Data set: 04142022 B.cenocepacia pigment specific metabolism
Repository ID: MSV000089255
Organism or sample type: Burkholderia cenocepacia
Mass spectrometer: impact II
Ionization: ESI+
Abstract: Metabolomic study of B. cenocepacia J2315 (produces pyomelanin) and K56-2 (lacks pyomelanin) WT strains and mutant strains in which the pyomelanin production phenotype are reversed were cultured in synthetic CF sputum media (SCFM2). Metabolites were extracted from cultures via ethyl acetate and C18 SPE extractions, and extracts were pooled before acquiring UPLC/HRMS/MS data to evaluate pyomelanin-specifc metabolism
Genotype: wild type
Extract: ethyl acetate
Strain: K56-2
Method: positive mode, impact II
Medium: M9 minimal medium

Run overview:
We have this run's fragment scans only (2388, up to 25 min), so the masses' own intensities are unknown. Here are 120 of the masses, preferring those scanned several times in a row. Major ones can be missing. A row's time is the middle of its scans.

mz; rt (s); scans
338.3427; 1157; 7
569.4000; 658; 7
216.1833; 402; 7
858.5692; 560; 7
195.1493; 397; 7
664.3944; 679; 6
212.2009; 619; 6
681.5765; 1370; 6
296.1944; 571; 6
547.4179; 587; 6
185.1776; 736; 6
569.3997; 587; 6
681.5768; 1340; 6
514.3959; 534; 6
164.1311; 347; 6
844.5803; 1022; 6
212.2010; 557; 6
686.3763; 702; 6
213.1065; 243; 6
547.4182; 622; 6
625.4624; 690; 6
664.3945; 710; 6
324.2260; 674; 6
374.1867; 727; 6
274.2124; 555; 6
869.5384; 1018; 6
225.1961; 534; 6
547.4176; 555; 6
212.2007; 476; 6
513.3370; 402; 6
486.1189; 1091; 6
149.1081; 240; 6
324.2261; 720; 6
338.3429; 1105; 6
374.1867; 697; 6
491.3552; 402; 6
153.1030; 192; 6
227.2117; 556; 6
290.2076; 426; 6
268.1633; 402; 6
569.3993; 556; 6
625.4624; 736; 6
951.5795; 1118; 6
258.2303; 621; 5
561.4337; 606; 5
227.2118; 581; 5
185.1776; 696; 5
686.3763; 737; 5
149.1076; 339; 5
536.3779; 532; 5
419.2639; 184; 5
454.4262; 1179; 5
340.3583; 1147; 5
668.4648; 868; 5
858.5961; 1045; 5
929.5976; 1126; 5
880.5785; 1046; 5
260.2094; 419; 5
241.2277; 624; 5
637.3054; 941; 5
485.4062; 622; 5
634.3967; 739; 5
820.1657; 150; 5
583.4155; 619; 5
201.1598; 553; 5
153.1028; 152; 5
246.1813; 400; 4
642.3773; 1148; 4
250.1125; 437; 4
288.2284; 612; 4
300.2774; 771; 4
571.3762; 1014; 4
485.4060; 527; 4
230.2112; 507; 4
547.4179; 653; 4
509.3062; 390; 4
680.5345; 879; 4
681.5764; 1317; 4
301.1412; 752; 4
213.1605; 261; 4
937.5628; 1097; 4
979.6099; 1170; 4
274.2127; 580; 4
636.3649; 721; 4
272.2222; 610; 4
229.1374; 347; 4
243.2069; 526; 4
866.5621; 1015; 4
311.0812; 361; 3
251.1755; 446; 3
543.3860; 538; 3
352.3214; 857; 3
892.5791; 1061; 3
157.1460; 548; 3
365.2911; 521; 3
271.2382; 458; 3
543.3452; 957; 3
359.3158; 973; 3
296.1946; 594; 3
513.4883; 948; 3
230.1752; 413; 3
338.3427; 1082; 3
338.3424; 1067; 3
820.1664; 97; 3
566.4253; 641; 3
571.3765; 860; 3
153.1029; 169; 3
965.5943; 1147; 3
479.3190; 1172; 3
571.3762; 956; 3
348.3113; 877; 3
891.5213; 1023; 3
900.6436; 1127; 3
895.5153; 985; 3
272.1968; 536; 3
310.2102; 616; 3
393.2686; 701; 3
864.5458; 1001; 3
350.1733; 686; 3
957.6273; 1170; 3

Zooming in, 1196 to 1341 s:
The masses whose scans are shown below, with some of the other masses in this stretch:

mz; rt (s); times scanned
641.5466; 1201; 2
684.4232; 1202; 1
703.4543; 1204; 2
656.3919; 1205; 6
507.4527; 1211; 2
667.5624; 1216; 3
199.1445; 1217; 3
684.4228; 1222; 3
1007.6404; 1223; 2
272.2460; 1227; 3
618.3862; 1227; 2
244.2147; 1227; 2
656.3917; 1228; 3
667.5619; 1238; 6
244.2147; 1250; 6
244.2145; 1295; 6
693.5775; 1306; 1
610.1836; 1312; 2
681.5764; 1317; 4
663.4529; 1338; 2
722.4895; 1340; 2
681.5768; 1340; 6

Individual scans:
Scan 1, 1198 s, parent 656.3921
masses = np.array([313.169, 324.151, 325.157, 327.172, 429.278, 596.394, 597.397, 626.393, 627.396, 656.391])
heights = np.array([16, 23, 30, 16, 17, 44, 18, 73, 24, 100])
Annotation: Unassigned.

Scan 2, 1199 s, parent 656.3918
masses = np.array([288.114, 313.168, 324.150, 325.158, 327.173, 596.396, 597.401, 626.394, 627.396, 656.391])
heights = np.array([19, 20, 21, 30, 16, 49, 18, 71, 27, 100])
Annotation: Unknown.

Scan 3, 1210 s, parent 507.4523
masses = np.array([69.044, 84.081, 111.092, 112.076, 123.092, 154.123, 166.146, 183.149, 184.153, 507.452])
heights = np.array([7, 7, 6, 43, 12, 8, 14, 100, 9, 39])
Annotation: Ranked ion formulas (unconfirmed): C31H59N2O3+, score 0.81. Top candidate: [M+H]+ of C31H58N2O3. Under C31H59N2O3+: peaks explained: 183.149 C10H19N2O+, 154.123 C9H16NO+, 123.092 C7H11N2+, 112.076 C6H10NO+, 111.092 C6H11N2+, 84.081 C5H10N+, 69.044 C3H5N2+.

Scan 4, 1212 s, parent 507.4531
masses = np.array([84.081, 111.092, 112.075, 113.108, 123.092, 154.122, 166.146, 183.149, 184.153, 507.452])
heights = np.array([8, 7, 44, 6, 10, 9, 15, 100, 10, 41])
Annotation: Ranked ion formulas (unconfirmed): C31H59N2O3+, score 0.51. Top candidate: [M+H]+ of C31H58N2O3. Under C31H59N2O3+: assigned product ions: 183.149 C10H19N2O+, 154.122 C9H16NO+, 123.092 C7H11N2+, 113.108 C6H13N2+, 112.075 C6H10NO+, 111.092 C6H11N2+, 84.081 C5H10N+.

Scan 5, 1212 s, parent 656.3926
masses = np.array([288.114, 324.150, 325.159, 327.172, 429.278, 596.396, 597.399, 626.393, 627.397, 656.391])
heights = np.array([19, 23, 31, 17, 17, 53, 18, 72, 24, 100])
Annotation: Ranked ion formulas (unconfirmed): C34H59NO9P+, score 0.16.

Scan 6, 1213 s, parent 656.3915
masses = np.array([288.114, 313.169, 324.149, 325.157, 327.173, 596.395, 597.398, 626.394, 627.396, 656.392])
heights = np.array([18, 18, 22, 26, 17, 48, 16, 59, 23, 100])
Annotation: Ranked ion formulas (unconfirmed): C34H59NO9P+, score 0.18.

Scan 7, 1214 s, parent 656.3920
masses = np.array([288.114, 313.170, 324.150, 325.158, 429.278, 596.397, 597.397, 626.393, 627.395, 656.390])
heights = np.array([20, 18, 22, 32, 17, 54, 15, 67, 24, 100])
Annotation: Unknown.

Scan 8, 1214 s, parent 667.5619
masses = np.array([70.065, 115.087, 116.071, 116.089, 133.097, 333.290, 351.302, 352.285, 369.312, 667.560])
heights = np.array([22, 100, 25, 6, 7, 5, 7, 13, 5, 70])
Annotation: Likely formula C39H74N2O6 ([M+H]+, ion C39H75N2O6+).
Annotated peaks:
- m/z 667.560 precursor
- m/z 369.312 C21H41N2O3+
- m/z 352.285 C21H38NO3+
- m/z 333.290 C21H37N2O+
- m/z 133.097 C5H13N2O2+
- m/z 116.071 C5H10NO2+
- m/z 115.087 C5H11N2O+
- m/z 70.065 C4H8N+
Ranked candidates for C39H74N2O6 [M+H]+:
- CCCCCCC=CCCCCCCCC(O)CC(=O)OC(CCCCCCCCCCCCC)CC(=O)NC(CCCN)C(=O)O (in silico): 0.11
- none of these: 0.89

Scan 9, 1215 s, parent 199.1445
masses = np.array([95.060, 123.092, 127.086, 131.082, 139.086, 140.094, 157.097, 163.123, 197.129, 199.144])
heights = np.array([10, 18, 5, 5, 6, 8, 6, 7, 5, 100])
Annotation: Ion formula probably C10H19N2O2+.
Annotated peaks:
- m/z 199.144 precursor
- m/z 163.123 C10H15N2+
- m/z 157.097 C7H13N2O2+
- m/z 139.086 C7H11N2O+
- m/z 131.082 C5H11N2O2+
- m/z 127.086 C6H11N2O+
- m/z 123.092 C7H11N2+
- m/z 95.060 C5H7N2+

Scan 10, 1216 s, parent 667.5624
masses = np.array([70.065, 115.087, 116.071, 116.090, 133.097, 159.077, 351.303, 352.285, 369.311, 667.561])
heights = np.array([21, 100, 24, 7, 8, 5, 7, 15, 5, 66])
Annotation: Likely formula C39H74N2O6 ([M+H]+, ion C39H75N2O6+).
Annotated peaks:
- m/z 667.561 precursor
- m/z 369.311 C21H41N2O3+
- m/z 352.285 C21H38NO3+
- m/z 159.077 C6H11N2O3+
- m/z 133.097 C5H13N2O2+
- m/z 116.071 C5H10NO2+
- m/z 115.087 C5H11N2O+
- m/z 70.065 C4H8N+
Ranked candidates for C39H74N2O6 [M+H]+:
- CCCCCCC=CCCCCCCCC(O)CC(=O)OC(CCCCCCCCCCCCC)CC(=O)NC(CCCN)C(=O)O (in silico): 0.11
- none of these: 0.89

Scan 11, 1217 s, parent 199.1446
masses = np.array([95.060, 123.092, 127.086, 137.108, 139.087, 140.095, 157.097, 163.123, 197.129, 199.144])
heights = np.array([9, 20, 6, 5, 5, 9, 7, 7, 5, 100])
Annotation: Ion formula probably C10H19N2O2+.
Annotated peaks:
- m/z 199.144 precursor
- m/z 163.123 C10H15N2+
- m/z 157.097 C7H13N2O2+
- m/z 139.087 C7H11N2O+
- m/z 137.108 C8H13N2+
- m/z 127.086 C6H11N2O+
- m/z 123.092 C7H11N2+
- m/z 95.060 C5H7N2+

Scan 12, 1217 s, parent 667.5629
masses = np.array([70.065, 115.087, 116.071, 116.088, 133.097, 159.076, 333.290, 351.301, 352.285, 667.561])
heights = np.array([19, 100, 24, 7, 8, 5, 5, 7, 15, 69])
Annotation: Likely formula C39H74N2O6 ([M+H]+, ion C39H75N2O6+).
Annotated peaks:
- m/z 667.561 precursor
- m/z 352.285 C21H38NO3+
- m/z 351.301 C21H39N2O2+
- m/z 333.290 C21H37N2O+
- m/z 159.076 C6H11N2O3+
- m/z 133.097 C5H13N2O2+
- m/z 116.071 C5H10NO2+
- m/z 115.087 C5H11N2O+
- m/z 70.065 C4H8N+
Ranked candidates for C39H74N2O6 [M+H]+:
- CCCCCCC=CCCCCCCCC(O)CC(=O)OC(CCCCCCCCCCCCC)CC(=O)NC(CCCN)C(=O)O (in silico): 0.11
- none of these: 0.89

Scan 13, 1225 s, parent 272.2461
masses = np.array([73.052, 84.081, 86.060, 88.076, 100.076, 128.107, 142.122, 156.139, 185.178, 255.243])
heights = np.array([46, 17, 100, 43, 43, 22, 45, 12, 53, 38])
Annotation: Unassigned.

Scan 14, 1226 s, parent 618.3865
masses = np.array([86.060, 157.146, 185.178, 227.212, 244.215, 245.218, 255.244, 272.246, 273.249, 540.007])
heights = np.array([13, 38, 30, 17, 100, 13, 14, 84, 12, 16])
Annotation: Fragments with one fitting formula: 86.060 C4H8NO+.

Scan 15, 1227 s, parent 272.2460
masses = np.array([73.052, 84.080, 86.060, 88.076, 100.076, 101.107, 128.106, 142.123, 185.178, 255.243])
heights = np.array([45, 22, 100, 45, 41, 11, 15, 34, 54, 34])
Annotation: Fragments with one fitting formula: 101.107 C5H13N2+.

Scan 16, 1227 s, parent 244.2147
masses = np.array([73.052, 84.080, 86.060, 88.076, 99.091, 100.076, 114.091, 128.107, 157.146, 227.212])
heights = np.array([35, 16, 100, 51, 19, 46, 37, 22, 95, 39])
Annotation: Fragments with one fitting formula: 99.091 C5H11N2+.

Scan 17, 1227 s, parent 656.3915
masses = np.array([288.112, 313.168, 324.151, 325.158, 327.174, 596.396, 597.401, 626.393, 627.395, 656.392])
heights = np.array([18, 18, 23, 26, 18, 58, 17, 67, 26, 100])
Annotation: Unknown.

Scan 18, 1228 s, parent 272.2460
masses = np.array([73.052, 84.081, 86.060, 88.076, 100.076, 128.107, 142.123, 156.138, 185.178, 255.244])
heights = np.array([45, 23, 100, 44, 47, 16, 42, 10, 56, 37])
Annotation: Unassigned.

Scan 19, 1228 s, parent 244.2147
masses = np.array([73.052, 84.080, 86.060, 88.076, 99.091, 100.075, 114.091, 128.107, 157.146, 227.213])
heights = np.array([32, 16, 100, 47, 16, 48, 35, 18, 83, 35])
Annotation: Fragments with one fitting formula: 99.091 C5H11N2+.

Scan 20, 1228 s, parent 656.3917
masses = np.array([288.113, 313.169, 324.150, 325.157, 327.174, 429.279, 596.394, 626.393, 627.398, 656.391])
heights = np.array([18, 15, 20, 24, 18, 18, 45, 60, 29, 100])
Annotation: Unknown.

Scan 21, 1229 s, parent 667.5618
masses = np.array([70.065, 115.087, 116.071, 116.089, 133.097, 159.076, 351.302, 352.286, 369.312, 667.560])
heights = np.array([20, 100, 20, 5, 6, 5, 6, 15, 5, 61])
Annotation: Likely formula C39H74N2O6 ([M+H]+, ion C39H75N2O6+).
Annotated peaks:
- m/z 667.560 precursor
- m/z 369.312 C21H41N2O3+
- m/z 352.286 C21H38NO3+
- m/z 351.302 C21H39N2O2+
- m/z 159.076 C6H11N2O3+
- m/z 133.097 C5H13N2O2+
- m/z 116.071 C5H10NO2+
- m/z 115.087 C5H11N2O+
- m/z 70.065 C4H8N+
Ranked candidates for C39H74N2O6 [M+H]+:
- CCCCCCC=CCCCCCCCC(O)CC(=O)OC(CCCCCCCCCCCCC)CC(=O)NC(CCCN)C(=O)O (in silico): 0.11
- none of these: 0.89

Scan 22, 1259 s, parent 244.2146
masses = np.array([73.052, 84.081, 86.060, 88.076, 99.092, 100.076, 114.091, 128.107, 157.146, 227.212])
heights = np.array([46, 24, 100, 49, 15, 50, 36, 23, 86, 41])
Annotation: Fragments with one fitting formula: 99.092 C5H11N2+.

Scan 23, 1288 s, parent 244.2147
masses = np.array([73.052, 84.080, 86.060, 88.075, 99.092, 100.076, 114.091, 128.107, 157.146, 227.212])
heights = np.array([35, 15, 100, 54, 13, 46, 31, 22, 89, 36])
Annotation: Fragments with one fitting formula: 99.092 C5H11N2+.

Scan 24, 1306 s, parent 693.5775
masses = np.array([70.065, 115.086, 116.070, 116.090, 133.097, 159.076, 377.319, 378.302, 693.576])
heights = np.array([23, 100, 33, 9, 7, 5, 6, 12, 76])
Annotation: Likely formula C41H76N2O6 ([M+H]+, ion C41H77N2O6+).
Annotated peaks:
- m/z 693.576 precursor
- m/z 377.319 C28H41+
- m/z 159.076 C6H11N2O3+
- m/z 133.097 C5H13N2O2+
- m/z 116.070 C5H10NO2+
- m/z 115.086 C5H11N2O+
- m/z 70.065 C4H8N+

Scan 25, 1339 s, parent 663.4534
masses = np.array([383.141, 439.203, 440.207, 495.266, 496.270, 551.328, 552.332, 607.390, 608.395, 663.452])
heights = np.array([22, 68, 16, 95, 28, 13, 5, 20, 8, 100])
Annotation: Tris(2,4-di-tert-butylphenyl)phosphate, C42H63O4P, [M+H]+, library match (level 2). SMILES CC(C)(C)c1ccc(OP(=O)(Oc2ccc(C(C)(C)C)cc2C(C)(C)C)Oc2ccc(C(C)(C)C)cc2C(C)(C)C)c(C(C)(C)C)c1.
Annotated peaks:
- m/z 663.452 precursor
- m/z 607.390 C38H56O4P+
- m/z 551.328 C34H48O4P+
- m/z 495.266 C30H40O4P+
- m/z 439.203 C26H32O4P+
- m/z 383.141 C22H24O4P+

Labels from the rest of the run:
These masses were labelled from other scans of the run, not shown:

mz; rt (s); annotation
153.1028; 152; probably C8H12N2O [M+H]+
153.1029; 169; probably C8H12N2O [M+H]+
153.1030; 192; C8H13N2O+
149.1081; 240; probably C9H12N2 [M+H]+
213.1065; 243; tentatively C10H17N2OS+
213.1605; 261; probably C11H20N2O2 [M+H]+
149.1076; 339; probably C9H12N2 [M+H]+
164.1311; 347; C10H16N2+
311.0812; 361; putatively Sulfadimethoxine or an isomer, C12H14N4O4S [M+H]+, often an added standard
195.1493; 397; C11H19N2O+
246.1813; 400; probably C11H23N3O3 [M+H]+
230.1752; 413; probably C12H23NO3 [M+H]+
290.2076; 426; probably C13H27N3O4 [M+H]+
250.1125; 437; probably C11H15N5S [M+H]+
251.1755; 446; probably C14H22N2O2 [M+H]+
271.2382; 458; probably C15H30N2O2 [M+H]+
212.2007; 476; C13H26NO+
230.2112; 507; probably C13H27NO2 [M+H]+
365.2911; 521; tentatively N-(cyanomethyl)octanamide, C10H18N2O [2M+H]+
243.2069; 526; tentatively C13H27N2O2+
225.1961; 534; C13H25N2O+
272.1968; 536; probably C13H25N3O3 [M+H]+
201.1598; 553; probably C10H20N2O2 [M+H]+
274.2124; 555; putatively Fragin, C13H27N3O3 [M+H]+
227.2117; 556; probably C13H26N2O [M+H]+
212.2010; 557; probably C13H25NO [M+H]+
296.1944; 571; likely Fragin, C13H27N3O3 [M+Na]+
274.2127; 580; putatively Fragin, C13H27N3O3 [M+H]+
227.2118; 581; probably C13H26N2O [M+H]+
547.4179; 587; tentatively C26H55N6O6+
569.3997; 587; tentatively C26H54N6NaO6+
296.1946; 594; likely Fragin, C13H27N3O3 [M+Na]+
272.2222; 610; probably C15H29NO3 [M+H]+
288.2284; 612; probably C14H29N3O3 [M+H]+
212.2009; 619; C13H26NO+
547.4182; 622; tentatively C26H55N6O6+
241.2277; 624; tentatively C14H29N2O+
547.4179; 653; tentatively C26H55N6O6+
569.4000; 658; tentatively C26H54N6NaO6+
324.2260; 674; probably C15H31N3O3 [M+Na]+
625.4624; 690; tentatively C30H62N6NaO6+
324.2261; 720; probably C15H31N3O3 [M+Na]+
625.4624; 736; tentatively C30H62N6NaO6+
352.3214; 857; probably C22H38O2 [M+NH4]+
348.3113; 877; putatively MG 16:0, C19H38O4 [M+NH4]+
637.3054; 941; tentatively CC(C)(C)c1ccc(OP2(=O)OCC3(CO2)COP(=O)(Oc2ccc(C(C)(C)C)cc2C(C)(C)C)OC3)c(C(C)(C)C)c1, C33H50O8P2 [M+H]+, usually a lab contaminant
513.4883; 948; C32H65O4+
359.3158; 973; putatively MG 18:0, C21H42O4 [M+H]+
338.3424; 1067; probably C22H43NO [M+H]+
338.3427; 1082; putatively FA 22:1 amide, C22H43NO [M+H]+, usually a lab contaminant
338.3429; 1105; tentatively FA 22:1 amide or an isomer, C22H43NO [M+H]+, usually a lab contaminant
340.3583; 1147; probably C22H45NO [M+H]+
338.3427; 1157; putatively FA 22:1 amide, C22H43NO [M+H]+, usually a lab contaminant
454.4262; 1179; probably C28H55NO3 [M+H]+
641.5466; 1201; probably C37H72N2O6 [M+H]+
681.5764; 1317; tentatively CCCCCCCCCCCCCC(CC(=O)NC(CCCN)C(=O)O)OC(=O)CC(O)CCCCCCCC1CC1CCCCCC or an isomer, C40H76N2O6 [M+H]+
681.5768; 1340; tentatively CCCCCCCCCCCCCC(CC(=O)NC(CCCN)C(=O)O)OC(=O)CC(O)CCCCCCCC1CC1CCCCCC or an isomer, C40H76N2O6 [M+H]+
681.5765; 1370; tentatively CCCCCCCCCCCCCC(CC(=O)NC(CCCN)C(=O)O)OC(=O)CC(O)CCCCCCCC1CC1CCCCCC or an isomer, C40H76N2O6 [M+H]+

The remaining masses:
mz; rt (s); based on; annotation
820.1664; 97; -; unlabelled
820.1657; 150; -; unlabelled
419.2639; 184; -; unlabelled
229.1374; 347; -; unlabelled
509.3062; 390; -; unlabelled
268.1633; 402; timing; probably [M+Na]+ of the molecule that gives 246.1813 (C11H23N3O3)
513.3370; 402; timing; probably [2M+Na]+ of the molecule that gives 246.1813 (C11H23N3O3)
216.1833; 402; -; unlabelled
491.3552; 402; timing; probably [2M+H]+ of the molecule that gives 246.1813 (C11H23N3O3)
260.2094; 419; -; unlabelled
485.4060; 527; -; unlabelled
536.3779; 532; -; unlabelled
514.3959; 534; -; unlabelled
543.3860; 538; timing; probably [2M+H]+ of the molecule that gives 272.1968 (C13H25N3O3)
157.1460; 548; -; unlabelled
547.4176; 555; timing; probably [2M+H]+ of the molecule that gives 274.2124 (putatively Fragin)
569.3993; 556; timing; probably [2M+Na]+ of the molecule that gives 274.2124 (putatively Fragin)
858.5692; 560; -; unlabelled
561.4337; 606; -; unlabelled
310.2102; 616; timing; probably [M+Na]+ of the molecule that gives 288.2284 (C14H29N3O3)
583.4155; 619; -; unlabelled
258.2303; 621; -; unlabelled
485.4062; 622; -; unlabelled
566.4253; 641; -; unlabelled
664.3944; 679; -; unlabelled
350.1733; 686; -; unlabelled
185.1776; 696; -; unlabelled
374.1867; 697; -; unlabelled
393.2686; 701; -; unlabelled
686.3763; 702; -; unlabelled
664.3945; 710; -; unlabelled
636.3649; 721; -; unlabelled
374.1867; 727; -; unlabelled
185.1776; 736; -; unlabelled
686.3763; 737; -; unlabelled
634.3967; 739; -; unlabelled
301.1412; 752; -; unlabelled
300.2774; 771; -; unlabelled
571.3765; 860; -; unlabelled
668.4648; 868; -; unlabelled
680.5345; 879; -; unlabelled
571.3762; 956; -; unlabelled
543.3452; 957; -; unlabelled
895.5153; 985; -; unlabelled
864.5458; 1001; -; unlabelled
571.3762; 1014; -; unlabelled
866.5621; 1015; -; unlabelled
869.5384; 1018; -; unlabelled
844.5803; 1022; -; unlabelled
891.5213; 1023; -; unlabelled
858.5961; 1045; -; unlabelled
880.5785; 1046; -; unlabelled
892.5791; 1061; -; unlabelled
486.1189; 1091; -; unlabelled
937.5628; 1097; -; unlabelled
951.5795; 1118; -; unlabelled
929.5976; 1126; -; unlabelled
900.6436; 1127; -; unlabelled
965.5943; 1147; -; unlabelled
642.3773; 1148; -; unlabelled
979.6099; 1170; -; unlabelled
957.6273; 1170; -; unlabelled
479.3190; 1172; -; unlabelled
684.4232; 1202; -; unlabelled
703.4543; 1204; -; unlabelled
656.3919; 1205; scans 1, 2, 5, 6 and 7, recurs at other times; unlabelled (perhaps background, or a peak's tail)
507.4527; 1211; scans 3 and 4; unlabelled
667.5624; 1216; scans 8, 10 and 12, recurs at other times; probably C39H74N2O6 [M+H]+ (perhaps background, or a peak's tail)
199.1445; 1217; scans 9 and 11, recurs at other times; tentatively C10H19N2O2+ (perhaps background, or a peak's tail)
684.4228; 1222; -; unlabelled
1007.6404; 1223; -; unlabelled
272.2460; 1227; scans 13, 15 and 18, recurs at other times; unlabelled (perhaps background, or a peak's tail)
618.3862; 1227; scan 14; unlabelled
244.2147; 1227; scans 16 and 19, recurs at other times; unlabelled (perhaps background, or a peak's tail)
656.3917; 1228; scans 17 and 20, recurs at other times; unlabelled (perhaps background, or a peak's tail)
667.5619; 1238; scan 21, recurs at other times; probably C39H74N2O6 [M+H]+ (perhaps background, or a peak's tail)
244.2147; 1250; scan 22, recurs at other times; unlabelled (perhaps background, or a peak's tail)
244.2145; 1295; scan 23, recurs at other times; unlabelled (perhaps background, or a peak's tail)
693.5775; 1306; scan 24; probably C41H76N2O6 [M+H]+
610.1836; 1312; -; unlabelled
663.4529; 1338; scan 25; putatively Tris(2,4-di-tert-butylphenyl)phosphate, C42H63O4P [M+H]+, usually a lab contaminant
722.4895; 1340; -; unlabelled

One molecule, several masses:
- At 400 s, 4 masses probably come from one molecule, C11H23N3O3: 246.1813 [M+H]+, 268.1633 [M+Na]+, 491.3552 [2M+H]+ and 513.3370 [2M+Na]+.
- At 536 s, 2 masses probably come from one molecule, C13H25N3O3: 272.1968 [M+H]+ and 543.3860 [2M+H]+.
- At 555 s, 3 masses probably come from one molecule, putatively Fragin (C13H27N3O3): 274.2124 [M+H]+, 547.4176 [2M+H]+ and 569.3993 [2M+Na]+.
- At 612 s, 2 masses probably come from one molecule, C14H29N3O3: 288.2284 [M+H]+ and 310.2102 [M+Na]+.